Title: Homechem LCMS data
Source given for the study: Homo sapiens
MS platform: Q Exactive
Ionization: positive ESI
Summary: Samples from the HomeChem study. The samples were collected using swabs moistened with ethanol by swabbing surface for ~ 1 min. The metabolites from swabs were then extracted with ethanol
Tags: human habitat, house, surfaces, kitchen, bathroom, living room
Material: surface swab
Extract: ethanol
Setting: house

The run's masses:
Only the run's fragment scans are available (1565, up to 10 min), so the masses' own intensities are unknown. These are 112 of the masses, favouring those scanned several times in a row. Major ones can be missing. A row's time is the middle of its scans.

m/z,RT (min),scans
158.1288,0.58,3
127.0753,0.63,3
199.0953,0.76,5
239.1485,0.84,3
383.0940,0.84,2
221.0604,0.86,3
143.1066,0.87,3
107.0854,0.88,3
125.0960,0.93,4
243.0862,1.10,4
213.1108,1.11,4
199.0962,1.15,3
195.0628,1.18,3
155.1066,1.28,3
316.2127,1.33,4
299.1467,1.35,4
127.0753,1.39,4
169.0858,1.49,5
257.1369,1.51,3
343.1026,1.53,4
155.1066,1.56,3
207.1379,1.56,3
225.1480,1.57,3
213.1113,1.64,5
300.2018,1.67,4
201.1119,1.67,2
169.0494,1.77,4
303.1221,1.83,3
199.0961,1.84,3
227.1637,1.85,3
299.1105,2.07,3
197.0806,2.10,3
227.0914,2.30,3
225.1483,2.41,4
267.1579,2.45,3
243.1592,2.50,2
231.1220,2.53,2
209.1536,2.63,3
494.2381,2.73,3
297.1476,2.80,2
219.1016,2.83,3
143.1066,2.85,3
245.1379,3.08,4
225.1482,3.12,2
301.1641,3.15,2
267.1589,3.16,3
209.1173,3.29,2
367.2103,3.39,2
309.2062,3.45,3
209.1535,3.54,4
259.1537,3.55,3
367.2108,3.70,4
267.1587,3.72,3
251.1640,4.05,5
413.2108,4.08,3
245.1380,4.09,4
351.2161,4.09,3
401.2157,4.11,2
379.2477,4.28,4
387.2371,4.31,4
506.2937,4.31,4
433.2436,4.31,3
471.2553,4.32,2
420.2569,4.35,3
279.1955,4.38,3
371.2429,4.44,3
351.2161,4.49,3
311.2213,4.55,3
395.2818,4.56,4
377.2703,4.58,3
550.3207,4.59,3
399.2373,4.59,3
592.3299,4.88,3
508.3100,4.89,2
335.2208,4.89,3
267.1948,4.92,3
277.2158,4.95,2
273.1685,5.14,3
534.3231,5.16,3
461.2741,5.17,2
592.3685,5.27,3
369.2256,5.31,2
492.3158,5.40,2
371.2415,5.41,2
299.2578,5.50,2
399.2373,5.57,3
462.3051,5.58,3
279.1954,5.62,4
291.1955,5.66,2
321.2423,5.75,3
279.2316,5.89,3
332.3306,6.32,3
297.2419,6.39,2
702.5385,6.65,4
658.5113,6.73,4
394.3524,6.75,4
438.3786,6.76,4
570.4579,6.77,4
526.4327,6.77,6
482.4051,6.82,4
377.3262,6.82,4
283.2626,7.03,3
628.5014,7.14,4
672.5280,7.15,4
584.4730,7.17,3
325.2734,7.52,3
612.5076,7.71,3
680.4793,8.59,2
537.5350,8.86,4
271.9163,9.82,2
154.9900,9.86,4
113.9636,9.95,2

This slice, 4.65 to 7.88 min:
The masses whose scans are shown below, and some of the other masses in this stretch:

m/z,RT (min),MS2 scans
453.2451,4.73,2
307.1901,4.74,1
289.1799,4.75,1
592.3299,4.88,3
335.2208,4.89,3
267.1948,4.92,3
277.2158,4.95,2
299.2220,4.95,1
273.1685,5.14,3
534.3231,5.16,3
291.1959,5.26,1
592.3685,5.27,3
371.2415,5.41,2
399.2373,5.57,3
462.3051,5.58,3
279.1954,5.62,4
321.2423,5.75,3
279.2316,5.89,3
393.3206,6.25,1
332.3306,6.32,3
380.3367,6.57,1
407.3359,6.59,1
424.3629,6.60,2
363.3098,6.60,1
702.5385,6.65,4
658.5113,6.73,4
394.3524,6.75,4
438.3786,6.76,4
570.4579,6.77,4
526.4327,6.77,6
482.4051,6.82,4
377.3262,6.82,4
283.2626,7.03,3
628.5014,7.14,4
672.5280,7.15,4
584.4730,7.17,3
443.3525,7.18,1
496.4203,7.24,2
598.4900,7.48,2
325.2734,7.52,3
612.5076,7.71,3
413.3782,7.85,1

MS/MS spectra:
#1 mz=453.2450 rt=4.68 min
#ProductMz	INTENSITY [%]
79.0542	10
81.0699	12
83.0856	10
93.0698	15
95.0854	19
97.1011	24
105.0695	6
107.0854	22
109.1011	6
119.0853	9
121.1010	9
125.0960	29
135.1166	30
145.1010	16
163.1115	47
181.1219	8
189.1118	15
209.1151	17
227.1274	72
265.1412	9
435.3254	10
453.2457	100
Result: Ion formula C22H38NaO8+; adduct and structure open. Another ion of the same compound would help confirm this. Confidence 0.96.
Assigned peaks: 79.0542: C6H7+ | 81.0699: C6H9+ | 83.0856: C6H11+ | 93.0698: C7H9+ | 95.0854: C7H11+ | 97.1011: C7H13+ | 105.0695: C8H9+ | 107.0854: C8H11+ | 109.1011: C8H13+ | 119.0853: C9H11+ | 121.1010: C9H13+ | 135.1166: C10H15+ | 145.1010: C11H13+ | 163.1115: C11H15O+ | 181.1219: C11H17O2+ | 189.1118: C9H17O4+ | 209.1151: C10H18NaO3+ | 227.1274: C12H19O4+ | 265.1412: C13H22NaO4+ | 453.2457: C22H38NaO8+ (precursor)

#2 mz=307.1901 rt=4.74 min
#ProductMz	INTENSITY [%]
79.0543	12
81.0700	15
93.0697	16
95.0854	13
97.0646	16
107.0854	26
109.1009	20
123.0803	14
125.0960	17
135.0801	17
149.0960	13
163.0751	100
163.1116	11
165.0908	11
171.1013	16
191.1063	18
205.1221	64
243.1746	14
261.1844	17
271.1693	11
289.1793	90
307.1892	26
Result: Tentatively the lipid FA 18:5;O2 (C18H26O4, [M+H]+). Confidence 0.66.
Assigned peaks: 79.0543: C6H7+ | 81.0700: C6H9+ | 93.0697: C7H9+ | 95.0854: C7H11+ | 97.0646: C6H9O+ | 107.0854: C8H11+ | 109.1009: C8H13+ | 149.0960: C10H13O+ | 163.0751: C10H11O2+ | 163.1116: C11H15O+ | 165.0908: C10H13O2+ | 171.1013: C9H15O3+ | 191.1063: C12H15O2+ | 205.1221: C13H17O2+ | 243.1746: C17H23O+ | 261.1844: C17H25O2+ | 271.1693: C18H23O2+ | 289.1793: C18H25O3+ | 307.1892: C18H27O4+ (precursor)

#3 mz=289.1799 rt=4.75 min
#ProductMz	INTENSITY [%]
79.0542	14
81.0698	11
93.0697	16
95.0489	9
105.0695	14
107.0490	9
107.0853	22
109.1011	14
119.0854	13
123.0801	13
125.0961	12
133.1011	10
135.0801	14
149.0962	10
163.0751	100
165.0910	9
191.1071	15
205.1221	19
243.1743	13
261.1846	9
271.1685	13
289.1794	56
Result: Comes out with scan 2, and the two masses fit one molecule, C18H26O4, as [M+H]+ there and [M+H-H2O]+ here. So this ion is probably C18H25O3+.
Assigned peaks: 79.0542: C6H7+ | 81.0698: C6H9+ | 93.0697: C7H9+ | 95.0489: C6H7O+ | 105.0695: C8H9+ | 107.0490: C7H7O+ | 107.0853: C8H11+ | 109.1011: C8H13+ | 119.0854: C9H11+ | 133.1011: C10H13+ | 149.0962: C10H13O+ | 163.0751: C10H11O2+ | 165.0910: C10H13O2+ | 205.1221: C13H17O2+ | 261.1846: C17H25O2+ | 271.1685: C18H23O2+ | 289.1794: C18H25O3+ (precursor)

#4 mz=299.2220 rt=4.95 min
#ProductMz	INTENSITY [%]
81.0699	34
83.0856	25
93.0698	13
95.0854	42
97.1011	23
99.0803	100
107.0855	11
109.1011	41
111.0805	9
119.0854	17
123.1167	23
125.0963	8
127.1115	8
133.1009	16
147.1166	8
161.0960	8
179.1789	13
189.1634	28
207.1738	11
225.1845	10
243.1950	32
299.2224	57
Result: Ion formula probably C17H31O4+. Another ion of the same compound would help confirm this. Confidence 0.87.
Assigned peaks: 81.0699: C6H9+ | 83.0856: C6H11+ | 93.0698: C7H9+ | 95.0854: C7H11+ | 97.1011: C7H13+ | 99.0803: C6H11O+ | 107.0855: C8H11+ | 109.1011: C8H13+ | 111.0805: C7H11O+ | 119.0854: C9H11+ | 123.1167: C9H15+ | 127.1115: C8H15O+ | 133.1009: C10H13+ | 147.1166: C11H15+ | 161.0960: C11H13O+ | 179.1789: C13H23+ | 189.1634: C14H21+ | 207.1738: C14H23O+ | 225.1845: C14H25O2+ | 243.1950: C14H27O3+ | 299.2224: C17H31O4+ (precursor)

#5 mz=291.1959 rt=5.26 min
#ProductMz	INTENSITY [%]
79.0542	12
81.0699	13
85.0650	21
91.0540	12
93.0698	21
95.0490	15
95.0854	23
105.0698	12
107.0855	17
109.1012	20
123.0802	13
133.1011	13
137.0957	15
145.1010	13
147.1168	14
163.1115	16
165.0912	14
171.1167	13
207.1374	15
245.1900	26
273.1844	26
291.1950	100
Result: Level 3: related to the [M+H-H2O]+ ion of FA 18:4+1O, CCC=CCC1C(=O)C=CC1CCCCCCCC(=O)O, with +O (+15.9949 Da). Ion formula C18H27O3+. Treat the relationship as a lead only.
Assigned peaks: 79.0542: C6H7+ | 81.0699: C6H9+ | 91.0540: C7H7+ | 93.0698: C7H9+ | 95.0490: C6H7O+ | 95.0854: C7H11+ | 105.0698: C8H9+ | 107.0855: C8H11+ | 109.1012: C8H13+ | 133.1011: C10H13+ | 137.0957: C9H13O+ | 145.1010: C11H13+ | 147.1168: C11H15+ | 163.1115: C11H15O+ | 165.0912: C10H13O2+ | 171.1167: C13H15+ | 207.1374: C13H19O2+ | 273.1844: C18H25O2+ | 291.1950: C18H27O3+ (precursor)

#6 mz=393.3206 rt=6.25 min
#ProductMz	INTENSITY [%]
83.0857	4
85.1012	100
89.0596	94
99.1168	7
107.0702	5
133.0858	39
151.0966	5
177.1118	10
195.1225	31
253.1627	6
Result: Ion C21H45O6+, likely [M+H]+ of C21H44O6; structure open. Confidence 0.95. Class: Organooxygen compounds.
Assigned peaks: 83.0857: C6H11+ | 85.1012: C6H13+ | 99.1168: C7H15+ | 107.0702: C4H11O3+ | 151.0966: C6H15O4+ | 195.1225: C8H19O5+
Possible structures for C21H44O6 [M+H]+ (probability): 2-[2-[2-[2-(2-undecoxyethoxy)ethoxy]ethoxy]ethoxy]ethanol, CCCCCCCCCCCOCCOCCOCCOCCOCCO: 0.51 | CCCCCCCCC(C)COCCOCCOCCOCCOCCO: 0.04 | CCCCCCCC(C)CCOCCOCCOCCOCCOCCO: 0.03 | CCCCCCC(C)CCCOCCOCCOCCOCCOCCO: 0.03 | other: 0.39

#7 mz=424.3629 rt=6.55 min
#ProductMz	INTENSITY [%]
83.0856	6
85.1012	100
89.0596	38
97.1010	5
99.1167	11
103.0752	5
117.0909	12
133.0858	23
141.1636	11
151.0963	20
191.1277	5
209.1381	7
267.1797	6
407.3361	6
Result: Ion C22H50NO6+, likely [M+NH4]+ of C22H46O6; structure open. Confidence 0.98. Class: Organooxygen compounds.
Assigned peaks: 83.0856: C6H11+ | 85.1012: C6H13+ | 97.1010: C7H13+ | 99.1167: C7H15+ | 103.0752: C5H11O2+ | 117.0909: C6H13O2+ | 141.1636: C10H21+ | 151.0963: C6H15O4+ | 191.1277: C9H19O4+ | 209.1381: C9H21O5+ | 267.1797: C12H27O6+ | 407.3361: C22H47O6+
Possible structures for C22H46O6 [M+NH4]+ (probability): CCCCCCCCCCOCC(C)OCC(C)OCCOCCOCCO (in silico): 0.17 | other: 0.83

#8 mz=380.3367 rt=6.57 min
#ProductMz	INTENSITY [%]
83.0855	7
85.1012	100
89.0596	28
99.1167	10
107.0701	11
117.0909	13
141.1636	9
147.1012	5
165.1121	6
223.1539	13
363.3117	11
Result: Ion C20H46NO5+, likely [M+NH4]+ of C20H42O5; structure open. Confidence 0.98. Class: Organooxygen compounds.
Assigned peaks: 83.0855: C6H11+ | 85.1012: C6H13+ | 99.1167: C7H15+ | 107.0701: C4H11O3+ | 117.0909: C6H13O2+ | 141.1636: C10H21+ | 147.1012: C7H15O3+ | 165.1121: C7H17O4+ | 223.1539: C10H23O5+ | 363.3117: C20H43O5+

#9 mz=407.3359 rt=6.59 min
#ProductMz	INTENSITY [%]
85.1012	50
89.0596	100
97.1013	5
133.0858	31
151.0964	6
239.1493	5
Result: Appears at about the same time as scan 7, and the two masses fit one molecule, C22H46O6, as [M+NH4]+ there and [M+H]+ here. Level 3: C22H46O6 | [M+H]+ | Laureth-5 or isomer | CCCCCCCCCCCCOCCOCCOCCOCCOCCO Branching and double-bond position are not determined by this spectrum. Class: Organic oxygen compounds / Organooxygen compounds.
Assigned peaks: 85.1012: C6H13+ | 97.1013: C7H13+ | 151.0964: C6H15O4+ | 239.1493: C10H23O6+

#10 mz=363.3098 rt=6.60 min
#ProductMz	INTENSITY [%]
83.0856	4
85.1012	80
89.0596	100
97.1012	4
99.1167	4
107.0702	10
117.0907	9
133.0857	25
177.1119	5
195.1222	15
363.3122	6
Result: Comes out with scan 8, and together they fit one molecule, C20H42O5, as [M+NH4]+ there and [M+H]+ here. [M+H]+ of C20H42O5; a weak lead is 3,6,9,12-Tetraoxatetracosan-1-ol, CCCCCCCCCCCCOCCOCCOCCOCCO or something close to it. Confidence 0.57. Class: Organooxygen compounds.
Assigned peaks: 83.0856: C6H11+ | 85.1012: C6H13+ | 97.1012: C7H13+ | 99.1167: C7H15+ | 107.0702: C4H11O3+ | 117.0907: C6H13O2+ | 195.1222: C8H19O5+ | 363.3122: C20H43O5+ (precursor)
Possible structures for C20H42O5 [M+H]+ (probability): 3,6,9,12-Tetraoxatetracosan-1-ol, CCCCCCCCCCCCOCCOCCOCCOCCO: 0.30 | 2-[2-[2-[2-(3-methylundecoxy)ethoxy]ethoxy]ethoxy]ethanol, CCCCCCCCC(C)CCOCCOCCOCCOCCO: 0.03 | other: 0.67

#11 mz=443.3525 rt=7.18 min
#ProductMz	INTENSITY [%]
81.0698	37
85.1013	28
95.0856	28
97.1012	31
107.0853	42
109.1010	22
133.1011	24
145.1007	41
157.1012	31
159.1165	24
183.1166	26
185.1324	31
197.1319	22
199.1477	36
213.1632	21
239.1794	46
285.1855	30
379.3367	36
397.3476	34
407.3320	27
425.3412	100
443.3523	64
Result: Ion formula probably C29H47O3+. Confidence 0.77. Class: Steroids and steroid derivatives.
Assigned peaks: 81.0698: C6H9+ | 85.1013: C6H13+ | 95.0856: C7H11+ | 97.1012: C7H13+ | 107.0853: C8H11+ | 109.1010: C8H13+ | 133.1011: C10H13+ | 145.1007: C11H13+ | 157.1012: C12H13+ | 159.1165: C12H15+ | 183.1166: C14H15+ | 185.1324: C14H17+ | 197.1319: C15H17+ | 199.1477: C15H19+ | 213.1632: C16H21+ | 239.1794: C18H23+ | 285.1855: C19H25O2+ | 379.3367: C28H43+ | 397.3476: C28H45O+ | 407.3320: C29H43O+ | 425.3412: C29H45O2+ | 443.3523: C29H47O3+ (precursor)

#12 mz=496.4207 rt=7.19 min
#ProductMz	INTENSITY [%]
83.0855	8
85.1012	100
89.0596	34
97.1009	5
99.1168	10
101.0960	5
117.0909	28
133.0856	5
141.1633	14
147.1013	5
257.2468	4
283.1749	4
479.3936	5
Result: Ion C26H58NO7+, likely [M+NH4]+ of C26H54O7; structure open. Confidence 0.99. Class: Organooxygen compounds.
Assigned peaks: 83.0855: C6H11+ | 85.1012: C6H13+ | 97.1009: C7H13+ | 99.1168: C7H15+ | 101.0960: C6H13O+ | 117.0909: C6H13O2+ | 141.1633: C10H21+ | 147.1013: C7H15O3+ | 257.2468: C16H33O2+ | 283.1749: C12H27O7+ | 479.3936: C26H55O7+
Possible structures for C26H54O7 [M+NH4]+ (probability): CCCCCCCCCCOCC(C)OCC(C)OCC(C)OCC(C)OCCOCCO (in silico): 0.21 | other: 0.79

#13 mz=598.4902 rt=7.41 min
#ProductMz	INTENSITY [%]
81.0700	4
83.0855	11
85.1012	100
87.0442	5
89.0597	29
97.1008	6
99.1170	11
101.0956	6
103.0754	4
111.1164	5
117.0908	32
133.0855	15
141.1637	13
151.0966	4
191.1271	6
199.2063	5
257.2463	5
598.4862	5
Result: Ion C31H68NO9+, likely [M+NH4]+ of C31H64O9; structure open. Confidence 0.90. Class: Organooxygen compounds.
Assigned peaks: 81.0700: C6H9+ | 83.0855: C6H11+ | 85.1012: C6H13+ | 87.0442: C4H7O2+ | 97.1008: C7H13+ | 99.1170: C7H15+ | 101.0956: C6H13O+ | 103.0754: C5H11O2+ | 111.1164: C8H15+ | 117.0908: C6H13O2+ | 141.1637: C10H21+ | 151.0966: C6H15O4+ | 191.1271: C9H19O4+ | 199.2063: C13H27O+ | 257.2463: C16H33O2+ | 598.4862: C31H68NO9+ (precursor)
Possible structures for C31H64O9 [M+NH4]+ (probability): CCCCCCCCCCOCC(C)OCC(C)OCC(C)OCC(C)OCC(C)OCCOCCOCCO (in silico): 0.22 | other: 0.78

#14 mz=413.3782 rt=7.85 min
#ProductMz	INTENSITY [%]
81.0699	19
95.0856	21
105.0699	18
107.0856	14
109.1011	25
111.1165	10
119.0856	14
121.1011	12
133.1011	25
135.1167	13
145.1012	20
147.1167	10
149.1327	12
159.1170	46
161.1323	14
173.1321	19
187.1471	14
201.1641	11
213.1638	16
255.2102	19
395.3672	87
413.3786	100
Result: Ion formula C29H49O+; adduct and structure open. Confidence 0.99. Class: Steroids and steroid derivatives.
Assigned peaks: 81.0699: C6H9+ | 95.0856: C7H11+ | 105.0699: C8H9+ | 107.0856: C8H11+ | 109.1011: C8H13+ | 111.1165: C8H15+ | 119.0856: C9H11+ | 121.1011: C9H13+ | 133.1011: C10H13+ | 135.1167: C10H15+ | 145.1012: C11H13+ | 147.1167: C11H15+ | 149.1327: C11H17+ | 159.1170: C12H15+ | 161.1323: C12H17+ | 173.1321: C13H17+ | 187.1471: C14H19+ | 201.1641: C15H21+ | 213.1638: C16H21+ | 255.2102: C19H27+ | 395.3672: C29H47+ | 413.3786: C29H49O+ (precursor)

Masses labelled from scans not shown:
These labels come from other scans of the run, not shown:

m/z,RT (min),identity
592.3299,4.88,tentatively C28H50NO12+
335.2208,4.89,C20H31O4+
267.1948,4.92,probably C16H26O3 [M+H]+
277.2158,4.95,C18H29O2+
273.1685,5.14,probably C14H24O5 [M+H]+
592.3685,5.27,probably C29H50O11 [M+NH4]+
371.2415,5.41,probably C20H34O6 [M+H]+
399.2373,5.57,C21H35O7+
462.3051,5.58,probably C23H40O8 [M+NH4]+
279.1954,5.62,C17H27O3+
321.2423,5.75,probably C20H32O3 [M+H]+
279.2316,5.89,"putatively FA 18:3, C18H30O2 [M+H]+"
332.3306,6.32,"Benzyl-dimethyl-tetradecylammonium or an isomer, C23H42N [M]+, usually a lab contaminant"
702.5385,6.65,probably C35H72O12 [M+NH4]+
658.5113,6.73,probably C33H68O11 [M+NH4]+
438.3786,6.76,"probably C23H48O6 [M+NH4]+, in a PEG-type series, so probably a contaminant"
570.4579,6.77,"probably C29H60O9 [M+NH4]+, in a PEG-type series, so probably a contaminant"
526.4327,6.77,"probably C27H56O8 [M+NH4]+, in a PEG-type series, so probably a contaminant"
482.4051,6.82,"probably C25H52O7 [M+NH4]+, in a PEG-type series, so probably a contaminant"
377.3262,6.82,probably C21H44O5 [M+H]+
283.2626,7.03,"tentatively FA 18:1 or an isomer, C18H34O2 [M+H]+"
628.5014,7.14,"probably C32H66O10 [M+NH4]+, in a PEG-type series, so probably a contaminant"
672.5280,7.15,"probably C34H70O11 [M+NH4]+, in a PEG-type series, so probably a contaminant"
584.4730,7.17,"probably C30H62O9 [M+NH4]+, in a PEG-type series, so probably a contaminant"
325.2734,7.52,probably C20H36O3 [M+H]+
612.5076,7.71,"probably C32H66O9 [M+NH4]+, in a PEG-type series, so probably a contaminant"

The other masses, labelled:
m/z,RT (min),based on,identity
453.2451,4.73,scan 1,probably C22H38NaO8+
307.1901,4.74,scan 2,"tentatively FA 18:5;O2, C18H26O4 [M+H]+"
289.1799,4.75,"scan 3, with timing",probably [M+H-H2O]+ of the molecule that gives 307.1901 (tentatively FA 18:5;O2)
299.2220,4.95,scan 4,tentatively C17H31O4+
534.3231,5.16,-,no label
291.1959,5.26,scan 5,C18H27O3+
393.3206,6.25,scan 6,probably C21H44O6 [M+H]+
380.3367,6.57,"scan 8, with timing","probably [M+NH4]+ of the molecule that gives 363.3098 (tentatively 3,6,9,12-Tetraoxatetracosan-1-ol or an isomer), usually a lab contaminant"
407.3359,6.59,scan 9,"tentatively Laureth-5 or an isomer, C22H46O6 [M+H]+, usually a lab contaminant"
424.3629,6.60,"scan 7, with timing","probably [M+NH4]+ of the molecule that gives 407.3359 (tentatively Laureth-5 or an isomer), usually a lab contaminant"
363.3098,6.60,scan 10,"tentatively 3,6,9,12-Tetraoxatetracosan-1-ol or an isomer, C20H42O5 [M+H]+, usually a lab contaminant"
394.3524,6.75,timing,probably [M+NH4]+ of the molecule that gives 377.3262 (C21H44O5)
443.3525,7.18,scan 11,tentatively C29H47O3+
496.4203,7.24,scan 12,"probably C26H54O7 [M+NH4]+, in a PEG-type series, so probably a contaminant"
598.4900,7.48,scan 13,"probably C31H64O9 [M+NH4]+, in a PEG-type series, so probably a contaminant"
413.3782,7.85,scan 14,C29H49O+

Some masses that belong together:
- At 4.74 min, 2 masses probably come from one molecule, tentatively FA 18:5;O2 (C18H26O4): 307.1901 [M+H]+ and 289.1799 [M+H-H2O]+.
- At 6.59 min, 2 masses probably come from one molecule, tentatively Laureth-5 or an isomer (C22H46O6), usually a lab contaminant: 407.3359 [M+H]+ and 424.3629 [M+NH4]+.
- At 6.60 min, 2 masses probably come from one molecule, tentatively 3,6,9,12-Tetraoxatetracosan-1-ol or an isomer (C20H42O5), usually a lab contaminant: 363.3098 [M+H]+ and 380.3367 [M+NH4]+.
- At 6.82 min, 2 masses probably come from one molecule, C21H44O5: 377.3262 [M+H]+ and 394.3524 [M+NH4]+.